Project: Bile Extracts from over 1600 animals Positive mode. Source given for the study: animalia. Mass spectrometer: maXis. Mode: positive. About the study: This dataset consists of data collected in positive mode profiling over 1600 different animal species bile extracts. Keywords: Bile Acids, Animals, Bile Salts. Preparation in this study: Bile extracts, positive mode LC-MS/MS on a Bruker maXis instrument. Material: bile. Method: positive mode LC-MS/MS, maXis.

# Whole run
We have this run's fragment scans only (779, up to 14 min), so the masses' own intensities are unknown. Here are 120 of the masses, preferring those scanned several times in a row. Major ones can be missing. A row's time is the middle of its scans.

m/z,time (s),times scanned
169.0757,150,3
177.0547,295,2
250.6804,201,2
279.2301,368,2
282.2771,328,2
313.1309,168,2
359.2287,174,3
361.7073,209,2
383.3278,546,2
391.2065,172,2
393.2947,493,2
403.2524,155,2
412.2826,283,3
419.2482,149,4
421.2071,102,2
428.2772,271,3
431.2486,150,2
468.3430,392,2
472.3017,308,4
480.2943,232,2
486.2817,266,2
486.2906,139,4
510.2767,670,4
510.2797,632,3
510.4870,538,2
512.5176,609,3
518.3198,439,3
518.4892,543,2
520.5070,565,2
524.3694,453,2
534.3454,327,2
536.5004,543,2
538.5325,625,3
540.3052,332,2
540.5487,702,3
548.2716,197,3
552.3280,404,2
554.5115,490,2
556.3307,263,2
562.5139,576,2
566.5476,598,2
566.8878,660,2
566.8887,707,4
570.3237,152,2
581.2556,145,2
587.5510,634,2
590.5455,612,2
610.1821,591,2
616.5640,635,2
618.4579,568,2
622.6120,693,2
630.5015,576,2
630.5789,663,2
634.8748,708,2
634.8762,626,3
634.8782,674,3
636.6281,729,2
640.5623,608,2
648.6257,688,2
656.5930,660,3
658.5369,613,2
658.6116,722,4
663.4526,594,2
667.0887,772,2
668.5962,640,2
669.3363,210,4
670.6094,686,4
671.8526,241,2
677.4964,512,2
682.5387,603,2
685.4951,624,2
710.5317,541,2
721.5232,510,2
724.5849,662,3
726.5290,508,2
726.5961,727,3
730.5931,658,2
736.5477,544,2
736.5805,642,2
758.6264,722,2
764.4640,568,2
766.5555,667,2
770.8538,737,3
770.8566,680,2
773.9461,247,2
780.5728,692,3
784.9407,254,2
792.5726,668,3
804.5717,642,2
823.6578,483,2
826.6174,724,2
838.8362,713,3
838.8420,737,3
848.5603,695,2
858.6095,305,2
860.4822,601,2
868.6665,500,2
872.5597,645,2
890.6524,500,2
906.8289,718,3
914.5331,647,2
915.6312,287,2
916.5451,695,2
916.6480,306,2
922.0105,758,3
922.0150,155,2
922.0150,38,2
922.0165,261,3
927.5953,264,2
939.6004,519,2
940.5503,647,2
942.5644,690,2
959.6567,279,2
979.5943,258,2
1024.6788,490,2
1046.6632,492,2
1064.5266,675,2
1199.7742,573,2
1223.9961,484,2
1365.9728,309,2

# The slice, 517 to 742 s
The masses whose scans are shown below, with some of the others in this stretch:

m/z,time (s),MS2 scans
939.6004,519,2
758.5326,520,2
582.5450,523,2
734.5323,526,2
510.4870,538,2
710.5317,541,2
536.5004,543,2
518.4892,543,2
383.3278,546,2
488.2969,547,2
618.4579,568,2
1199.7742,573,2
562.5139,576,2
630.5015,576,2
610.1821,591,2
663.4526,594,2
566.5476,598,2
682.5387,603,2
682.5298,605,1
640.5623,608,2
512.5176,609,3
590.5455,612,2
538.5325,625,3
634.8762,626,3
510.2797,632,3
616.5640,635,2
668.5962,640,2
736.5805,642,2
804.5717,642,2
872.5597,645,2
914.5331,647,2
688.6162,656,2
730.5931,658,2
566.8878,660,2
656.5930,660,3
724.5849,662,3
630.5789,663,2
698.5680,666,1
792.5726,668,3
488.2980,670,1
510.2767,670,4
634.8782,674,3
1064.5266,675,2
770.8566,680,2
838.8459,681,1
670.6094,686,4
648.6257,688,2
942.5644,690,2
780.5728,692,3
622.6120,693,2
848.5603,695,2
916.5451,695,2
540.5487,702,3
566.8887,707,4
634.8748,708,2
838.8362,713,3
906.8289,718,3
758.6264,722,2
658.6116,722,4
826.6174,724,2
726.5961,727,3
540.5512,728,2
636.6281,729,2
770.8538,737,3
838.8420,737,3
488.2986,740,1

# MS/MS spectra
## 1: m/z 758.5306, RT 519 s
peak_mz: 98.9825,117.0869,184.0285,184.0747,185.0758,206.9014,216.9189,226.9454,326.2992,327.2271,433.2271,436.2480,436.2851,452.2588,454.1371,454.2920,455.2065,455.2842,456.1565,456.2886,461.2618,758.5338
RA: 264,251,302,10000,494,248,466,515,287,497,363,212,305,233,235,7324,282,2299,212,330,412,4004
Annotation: Tentative composition C41H77NO9P+. Estimated probability 0.83. Likely class: Glycerophospholipids. This scan alone may not settle the call.
Assigned peaks:
- 454.2920 C21H45NO7P+
- 461.2618 C23H42O7P+
- 758.5338 C41H77NO9P+ precursor

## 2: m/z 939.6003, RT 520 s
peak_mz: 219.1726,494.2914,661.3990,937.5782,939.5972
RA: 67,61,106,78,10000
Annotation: [M+Na]+ of C56H84O10; best candidate, uncertain: CC(C)(C)c1cc(CCC(=O)OCC(CO)(COC(=O)CCc2cc(C(C)(C)C)c(O)c(C(C)(C)C)c2)COC(=O)CCc2cc(C(C)(C)C)c(O)c(C(C)(C)C)c2)cc(C(C)(C)C)c1O. Estimated probability 0.59.
Ranked candidates for C56H84O10 [M+Na]+:
- CC(C)(C)c1cc(CCC(=O)OCC(CO)(COC(=O)CCc2cc(C(C)(C)C)c(O)c(C(C)(C)C)c2)COC(=O)CCc2cc(C(C)(C)C)c(O)c(C(C)(C)C)c2)cc(C(C)(C)C)c1O: 59%
- other: 41%

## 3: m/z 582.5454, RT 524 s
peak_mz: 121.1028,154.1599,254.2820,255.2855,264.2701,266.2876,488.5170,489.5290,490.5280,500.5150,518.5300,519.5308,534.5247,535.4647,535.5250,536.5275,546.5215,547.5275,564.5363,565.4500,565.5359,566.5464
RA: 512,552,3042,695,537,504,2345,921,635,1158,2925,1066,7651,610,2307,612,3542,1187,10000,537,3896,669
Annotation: Ion C36H72NO4+, likely [M+H]+ of C36H71NO4; structure open. This scan alone may not settle the call. Estimated probability 0.92.
Assigned peaks:
- 154.1599 C10H20N+
- 254.2820 C17H36N+
- 264.2701 C18H34N+
- 488.5170 C34H66N+ (C2H6O4 lost)
- 490.5280 C34H68N+ (C2H4O4 lost)
- 500.5150 C35H66N+
- 518.5300 C35H68NO+ (CH2O2 + H2O lost)
- 534.5247 C35H68NO2+ (CH4O2 lost)
- 546.5215 C36H68NO2+ (2 H2O lost)
- 564.5363 C36H70NO3+ (H2O lost)

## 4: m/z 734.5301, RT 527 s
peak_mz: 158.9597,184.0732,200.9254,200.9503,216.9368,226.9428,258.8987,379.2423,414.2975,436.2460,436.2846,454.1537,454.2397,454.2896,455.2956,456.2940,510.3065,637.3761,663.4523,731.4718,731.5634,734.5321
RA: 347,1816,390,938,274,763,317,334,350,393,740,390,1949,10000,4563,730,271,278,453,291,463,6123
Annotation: Tentatively CCCCCC=CCC=CCCCCCCCC(=O)OC1CCC2(C)C(CCC3C2CC(O)C2(C)C(C(C)CCC(=O)NCC(=O)O)CCC32)C1 or a related isomer (C44H73NO6, [M+Na]+). Estimated probability 0.64. Likely class: Steroids and steroid derivatives. This scan alone may not settle the call.
Assigned peaks:
- 663.4523 C40H64NaO6+ (C4H9N lost)
- 734.5321 C44H73NNaO6+ precursor

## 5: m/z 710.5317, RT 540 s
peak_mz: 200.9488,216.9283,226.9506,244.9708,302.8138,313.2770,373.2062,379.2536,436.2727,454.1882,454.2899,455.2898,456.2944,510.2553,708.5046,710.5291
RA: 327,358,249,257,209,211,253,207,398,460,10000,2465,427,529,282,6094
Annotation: Tentatively CCCCCCCCCCCCCCCC(=O)OC1CCC2(C)C(CCC3C2CC(O)C2(C)C(C(C)CCC(=O)NCC(=O)O)CCC32)C1 or a related isomer (C42H73NO6, [M+Na]+). Estimated probability 0.50.
Ranked candidates for C42H73NO6 [M+Na]+:
- CCCCCCCCCCCCCCCC(=O)OC1CCC2(C)C(CCC3C2CC(O)C2(C)C(C(C)CCC(=O)NCC(=O)O)CCC32)C1: 39%
- CCCCCCCCCCCCCCCC(=O)OC1CC2C(CCC3CC(O)CCC32C)C2CCC(C(C)CCC(=O)NCC(=O)O)C12C (in silico): 4%
- CCCCCCCCCCCCCCCC(=O)OC1CC2CC(O)CCC2(C)C2CCC3(C)C(C(C)CCC(=O)NCC(=O)O)CCC3C12 (in silico): 4%
- other: 53%
Assigned peaks:
- 454.2899 C26H41NNaO4+
- 710.5291 C42H73NNaO6+ precursor

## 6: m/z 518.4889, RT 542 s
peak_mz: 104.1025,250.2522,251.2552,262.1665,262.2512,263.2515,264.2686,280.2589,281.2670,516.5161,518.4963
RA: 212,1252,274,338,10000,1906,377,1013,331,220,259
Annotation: A weak lead: Cer 34:2;O2, C34H65NO3, [M+H-H2O]+. This scan alone may not settle the call. Estimated probability 0.57.
Assigned peaks:
- 250.2522 C17H32N+
- 262.2512 C18H32N+
- 518.4963 C34H64NO2+ precursor

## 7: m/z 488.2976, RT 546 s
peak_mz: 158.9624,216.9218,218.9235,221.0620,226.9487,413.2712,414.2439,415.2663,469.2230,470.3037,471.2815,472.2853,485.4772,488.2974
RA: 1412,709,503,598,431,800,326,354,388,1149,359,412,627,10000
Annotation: Tentative composition C26H43NNaO6+. This scan alone may not settle the call.

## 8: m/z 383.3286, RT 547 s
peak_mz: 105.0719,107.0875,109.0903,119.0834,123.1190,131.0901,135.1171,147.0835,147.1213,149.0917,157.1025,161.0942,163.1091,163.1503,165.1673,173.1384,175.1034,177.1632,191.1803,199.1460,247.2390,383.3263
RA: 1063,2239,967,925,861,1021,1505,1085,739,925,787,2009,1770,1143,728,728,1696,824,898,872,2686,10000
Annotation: Tentative composition C27H43O+.

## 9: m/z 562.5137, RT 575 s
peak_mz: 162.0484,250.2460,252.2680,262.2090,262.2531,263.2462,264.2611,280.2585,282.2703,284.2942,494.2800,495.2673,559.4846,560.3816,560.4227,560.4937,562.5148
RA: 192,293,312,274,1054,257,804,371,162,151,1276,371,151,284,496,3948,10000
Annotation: Tentative composition C36H68NO3+. This scan alone may not settle the call.

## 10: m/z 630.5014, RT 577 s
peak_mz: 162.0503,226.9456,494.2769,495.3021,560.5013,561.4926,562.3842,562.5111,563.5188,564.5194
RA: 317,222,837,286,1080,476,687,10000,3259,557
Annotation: Likely inorganic or metal-containing ion. Estimated probability 0.80.

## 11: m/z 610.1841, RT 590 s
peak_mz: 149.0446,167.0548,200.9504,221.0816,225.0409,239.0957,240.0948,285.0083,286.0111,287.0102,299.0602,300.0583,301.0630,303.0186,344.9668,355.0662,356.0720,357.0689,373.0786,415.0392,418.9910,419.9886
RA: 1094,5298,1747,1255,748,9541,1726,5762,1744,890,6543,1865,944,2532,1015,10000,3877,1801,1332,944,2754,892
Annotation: Likely siloxane background ion. This scan alone may not settle the call. Estimated probability 0.87.

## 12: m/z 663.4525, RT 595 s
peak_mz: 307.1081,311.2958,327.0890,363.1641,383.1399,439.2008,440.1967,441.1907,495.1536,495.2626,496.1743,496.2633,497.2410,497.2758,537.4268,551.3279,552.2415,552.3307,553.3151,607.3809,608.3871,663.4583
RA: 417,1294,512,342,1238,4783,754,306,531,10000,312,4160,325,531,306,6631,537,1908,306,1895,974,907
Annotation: Likely Tris(2,4-di-tert-butylphenyl)phosphate, CC(C)(C)c1ccc(OP(=O)(Oc2ccc(C(C)(C)C)cc2C(C)(C)C)Oc2ccc(C(C)(C)C)cc2C(C)(C)C)c(C(C)(C)C)c1 (C42H63O4P, [M+H]+). Estimated probability 0.83. Likely class: Organic phosphoric acids and derivatives.
Ranked candidates for C42H63O4P [M+H]+:
- Tris(2,4-di-tert-butylphenyl)phosphate, CC(C)(C)c1ccc(OP(=O)(Oc2ccc(C(C)(C)C)cc2C(C)(C)C)Oc2ccc(C(C)(C)C)cc2C(C)(C)C)c(C(C)(C)C)c1: 83%
- other: 17%
Assigned peaks:
- 383.1399 C22H24O4P+
- 439.2008 C26H32O4P+
- 495.2626 C30H40O4P+
- 497.2758 C30H42O4P+
- 551.3279 C34H48O4P+
- 663.4583 C42H64O4P+ precursor

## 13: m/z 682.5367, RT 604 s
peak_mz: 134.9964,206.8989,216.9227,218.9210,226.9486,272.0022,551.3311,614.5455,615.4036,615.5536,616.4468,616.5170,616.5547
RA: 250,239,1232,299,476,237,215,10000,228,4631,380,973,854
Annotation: Likely inorganic or metal-containing ion. Estimated probability 0.80.

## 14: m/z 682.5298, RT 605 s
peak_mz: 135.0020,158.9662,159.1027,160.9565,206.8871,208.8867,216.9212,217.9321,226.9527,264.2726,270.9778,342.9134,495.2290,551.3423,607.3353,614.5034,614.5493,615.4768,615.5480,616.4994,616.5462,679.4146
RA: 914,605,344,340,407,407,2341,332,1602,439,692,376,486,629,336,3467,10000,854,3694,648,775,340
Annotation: Likely inorganic or metal-containing ion. This scan alone may not settle the call. Estimated probability 0.78.

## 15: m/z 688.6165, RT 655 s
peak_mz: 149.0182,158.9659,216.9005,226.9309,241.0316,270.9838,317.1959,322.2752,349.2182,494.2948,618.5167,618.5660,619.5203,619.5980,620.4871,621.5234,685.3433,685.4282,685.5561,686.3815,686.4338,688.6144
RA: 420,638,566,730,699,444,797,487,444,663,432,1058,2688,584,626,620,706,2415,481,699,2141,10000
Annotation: Likely inorganic or metal-containing ion. This scan alone may not settle the call. Estimated probability 0.78.

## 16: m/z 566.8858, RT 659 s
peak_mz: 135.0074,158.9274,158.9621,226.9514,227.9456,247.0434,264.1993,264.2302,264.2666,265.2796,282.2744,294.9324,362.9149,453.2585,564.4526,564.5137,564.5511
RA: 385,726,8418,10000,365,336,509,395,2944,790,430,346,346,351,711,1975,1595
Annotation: Likely salt cluster ion. Estimated probability 0.53.

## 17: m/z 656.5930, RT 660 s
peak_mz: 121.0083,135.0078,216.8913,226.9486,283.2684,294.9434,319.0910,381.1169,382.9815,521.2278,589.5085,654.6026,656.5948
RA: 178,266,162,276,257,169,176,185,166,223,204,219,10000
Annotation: The ion is C41H79NNaO3+. Another ion of the same compound would help confirm this.

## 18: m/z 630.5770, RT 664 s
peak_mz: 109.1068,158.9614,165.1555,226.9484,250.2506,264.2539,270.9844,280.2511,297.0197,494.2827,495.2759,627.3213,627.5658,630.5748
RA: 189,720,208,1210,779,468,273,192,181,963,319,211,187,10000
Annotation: Tentative composition C41H76NO3+. This scan alone may not settle the call.

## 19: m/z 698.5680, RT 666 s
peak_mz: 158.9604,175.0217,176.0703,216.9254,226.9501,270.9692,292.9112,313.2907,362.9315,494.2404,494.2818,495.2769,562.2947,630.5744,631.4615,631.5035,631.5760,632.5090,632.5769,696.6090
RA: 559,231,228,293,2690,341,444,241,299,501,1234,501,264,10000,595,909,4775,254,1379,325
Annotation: Likely inorganic or metal-containing ion. Estimated probability 0.80.

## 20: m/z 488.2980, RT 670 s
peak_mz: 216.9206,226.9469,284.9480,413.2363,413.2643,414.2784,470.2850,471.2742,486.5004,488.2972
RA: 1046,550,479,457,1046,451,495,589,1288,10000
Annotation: Tentative composition C26H43NNaO6+.

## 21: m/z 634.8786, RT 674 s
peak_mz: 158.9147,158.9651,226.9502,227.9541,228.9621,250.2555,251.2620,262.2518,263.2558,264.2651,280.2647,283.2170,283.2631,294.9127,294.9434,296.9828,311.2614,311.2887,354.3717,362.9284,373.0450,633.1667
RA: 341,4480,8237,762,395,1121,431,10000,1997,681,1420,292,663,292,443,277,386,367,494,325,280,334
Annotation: Likely salt cluster ion. This scan alone may not settle the call. Estimated probability 0.75.

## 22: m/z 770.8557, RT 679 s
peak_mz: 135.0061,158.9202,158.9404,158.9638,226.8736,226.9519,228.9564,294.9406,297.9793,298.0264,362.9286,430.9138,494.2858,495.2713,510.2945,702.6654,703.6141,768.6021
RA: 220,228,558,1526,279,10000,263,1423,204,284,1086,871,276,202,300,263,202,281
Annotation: Likely salt cluster ion. Estimated probability 0.90.

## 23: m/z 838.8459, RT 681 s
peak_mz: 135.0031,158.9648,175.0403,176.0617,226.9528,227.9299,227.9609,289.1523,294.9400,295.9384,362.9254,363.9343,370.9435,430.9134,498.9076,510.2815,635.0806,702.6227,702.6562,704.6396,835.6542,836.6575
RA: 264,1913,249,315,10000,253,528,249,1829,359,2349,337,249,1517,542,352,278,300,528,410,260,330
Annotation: Likely salt cluster ion: C12H8O20F6Na11+. Estimated probability 0.89.

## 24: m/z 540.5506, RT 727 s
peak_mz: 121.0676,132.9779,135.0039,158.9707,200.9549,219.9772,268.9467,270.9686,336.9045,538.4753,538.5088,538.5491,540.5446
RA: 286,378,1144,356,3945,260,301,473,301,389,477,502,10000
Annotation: Likely inorganic or metal-containing ion. This scan alone may not settle the call. Estimated probability 0.78.

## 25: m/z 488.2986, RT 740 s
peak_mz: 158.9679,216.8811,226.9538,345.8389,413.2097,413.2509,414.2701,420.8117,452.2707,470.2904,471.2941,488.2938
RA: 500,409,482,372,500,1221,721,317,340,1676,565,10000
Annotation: Precursor loses H2O to 470.2904. Candidate ion formulas, none certain: C21H47NO9P+ 0.56. Top candidate: [M+H]+ of C21H46NO9P. If C21H47NO9P+: fragment formulas: 470.2904 C21H45NO8P+, 452.2707 C21H43NO7P+, 158.9679 CH4O7P+.

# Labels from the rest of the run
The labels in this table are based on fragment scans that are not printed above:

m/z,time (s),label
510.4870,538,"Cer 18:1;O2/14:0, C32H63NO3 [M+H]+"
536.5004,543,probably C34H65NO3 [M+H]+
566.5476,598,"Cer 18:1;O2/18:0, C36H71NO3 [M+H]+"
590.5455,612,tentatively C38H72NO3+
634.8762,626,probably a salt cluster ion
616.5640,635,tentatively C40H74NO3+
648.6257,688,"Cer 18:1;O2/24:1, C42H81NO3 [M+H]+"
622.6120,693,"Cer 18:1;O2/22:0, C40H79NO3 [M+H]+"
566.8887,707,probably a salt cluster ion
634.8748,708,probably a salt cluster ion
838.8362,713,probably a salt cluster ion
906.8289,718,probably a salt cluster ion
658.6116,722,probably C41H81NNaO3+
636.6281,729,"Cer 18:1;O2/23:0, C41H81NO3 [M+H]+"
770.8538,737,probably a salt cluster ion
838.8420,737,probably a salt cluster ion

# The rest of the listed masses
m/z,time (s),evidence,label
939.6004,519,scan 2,"tentatively CC(C)(C)c1cc(CCC(=O)OCC(CO)(COC(=O)CCc2cc(C(C)(C)C)c(O)c(C(C)(C)C)c2)COC(=O)CCc2cc(C(C)(C)C)c(O)c(C(C)(C)C)c2)cc(C(C)(C)C)c1O, C56H84O10 [M+Na]+, usually a lab contaminant"
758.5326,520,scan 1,tentatively C41H77NO9P+
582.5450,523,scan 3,probably C36H71NO4 [M+H]+
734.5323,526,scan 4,"tentatively CCCCCC=CCC=CCCCCCCCC(=O)OC1CCC2(C)C(CCC3C2CC(O)C2(C)C(C(C)CCC(=O)NCC(=O)O)CCC32)C1 or an isomer, C44H73NO6 [M+Na]+"
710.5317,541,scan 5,"tentatively CCCCCCCCCCCCCCCC(=O)OC1CCC2(C)C(CCC3C2CC(O)C2(C)C(C(C)CCC(=O)NCC(=O)O)CCC32)C1 or an isomer, C42H73NO6 [M+Na]+"
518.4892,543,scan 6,"tentatively Cer 34:2;O2, C34H65NO3 [M+H-H2O]+"
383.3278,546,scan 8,tentatively C27H43O+
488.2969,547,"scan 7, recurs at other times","tentatively C26H43NNaO6+ (perhaps background, or a peak's tail)"
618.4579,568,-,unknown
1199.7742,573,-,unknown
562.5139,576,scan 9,tentatively C36H68NO3+
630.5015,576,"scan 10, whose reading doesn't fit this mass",unknown
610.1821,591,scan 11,probably a siloxane background ion
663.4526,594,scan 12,"likely Tris(2,4-di-tert-butylphenyl)phosphate, C42H63O4P [M+H]+, usually a lab contaminant"
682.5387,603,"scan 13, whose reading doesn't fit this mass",unknown
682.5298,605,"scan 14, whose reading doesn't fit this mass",unknown
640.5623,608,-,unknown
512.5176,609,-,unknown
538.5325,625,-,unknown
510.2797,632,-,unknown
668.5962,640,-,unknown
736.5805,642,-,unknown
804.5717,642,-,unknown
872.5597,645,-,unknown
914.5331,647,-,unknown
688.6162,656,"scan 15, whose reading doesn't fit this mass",unknown
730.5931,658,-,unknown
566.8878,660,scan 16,probably a salt cluster ion
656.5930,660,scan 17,probably C41H79NNaO3+
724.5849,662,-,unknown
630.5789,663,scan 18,tentatively C41H76NO3+
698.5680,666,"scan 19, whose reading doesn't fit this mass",unknown
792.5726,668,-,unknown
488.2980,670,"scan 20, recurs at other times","tentatively C26H43NNaO6+ (perhaps background, or a peak's tail)"
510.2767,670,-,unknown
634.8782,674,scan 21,probably a salt cluster ion
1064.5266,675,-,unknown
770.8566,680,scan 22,probably a salt cluster ion
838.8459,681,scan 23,probably a salt cluster ion
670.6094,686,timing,probably [M+Na]+ of the molecule that gives 648.6257 (Cer 18:1;O2/24:1)
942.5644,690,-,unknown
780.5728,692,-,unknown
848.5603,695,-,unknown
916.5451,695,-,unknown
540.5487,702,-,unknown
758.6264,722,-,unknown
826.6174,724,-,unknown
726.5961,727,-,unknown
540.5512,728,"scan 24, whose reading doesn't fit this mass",unknown
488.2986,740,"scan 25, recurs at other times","unknown (perhaps background, or a peak's tail)"

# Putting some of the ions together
- At 688 s, 2 masses probably come from one molecule, Cer 18:1;O2/24:1 (C42H81NO3): 648.6257 [M+H]+ and 670.6094 [M+Na]+.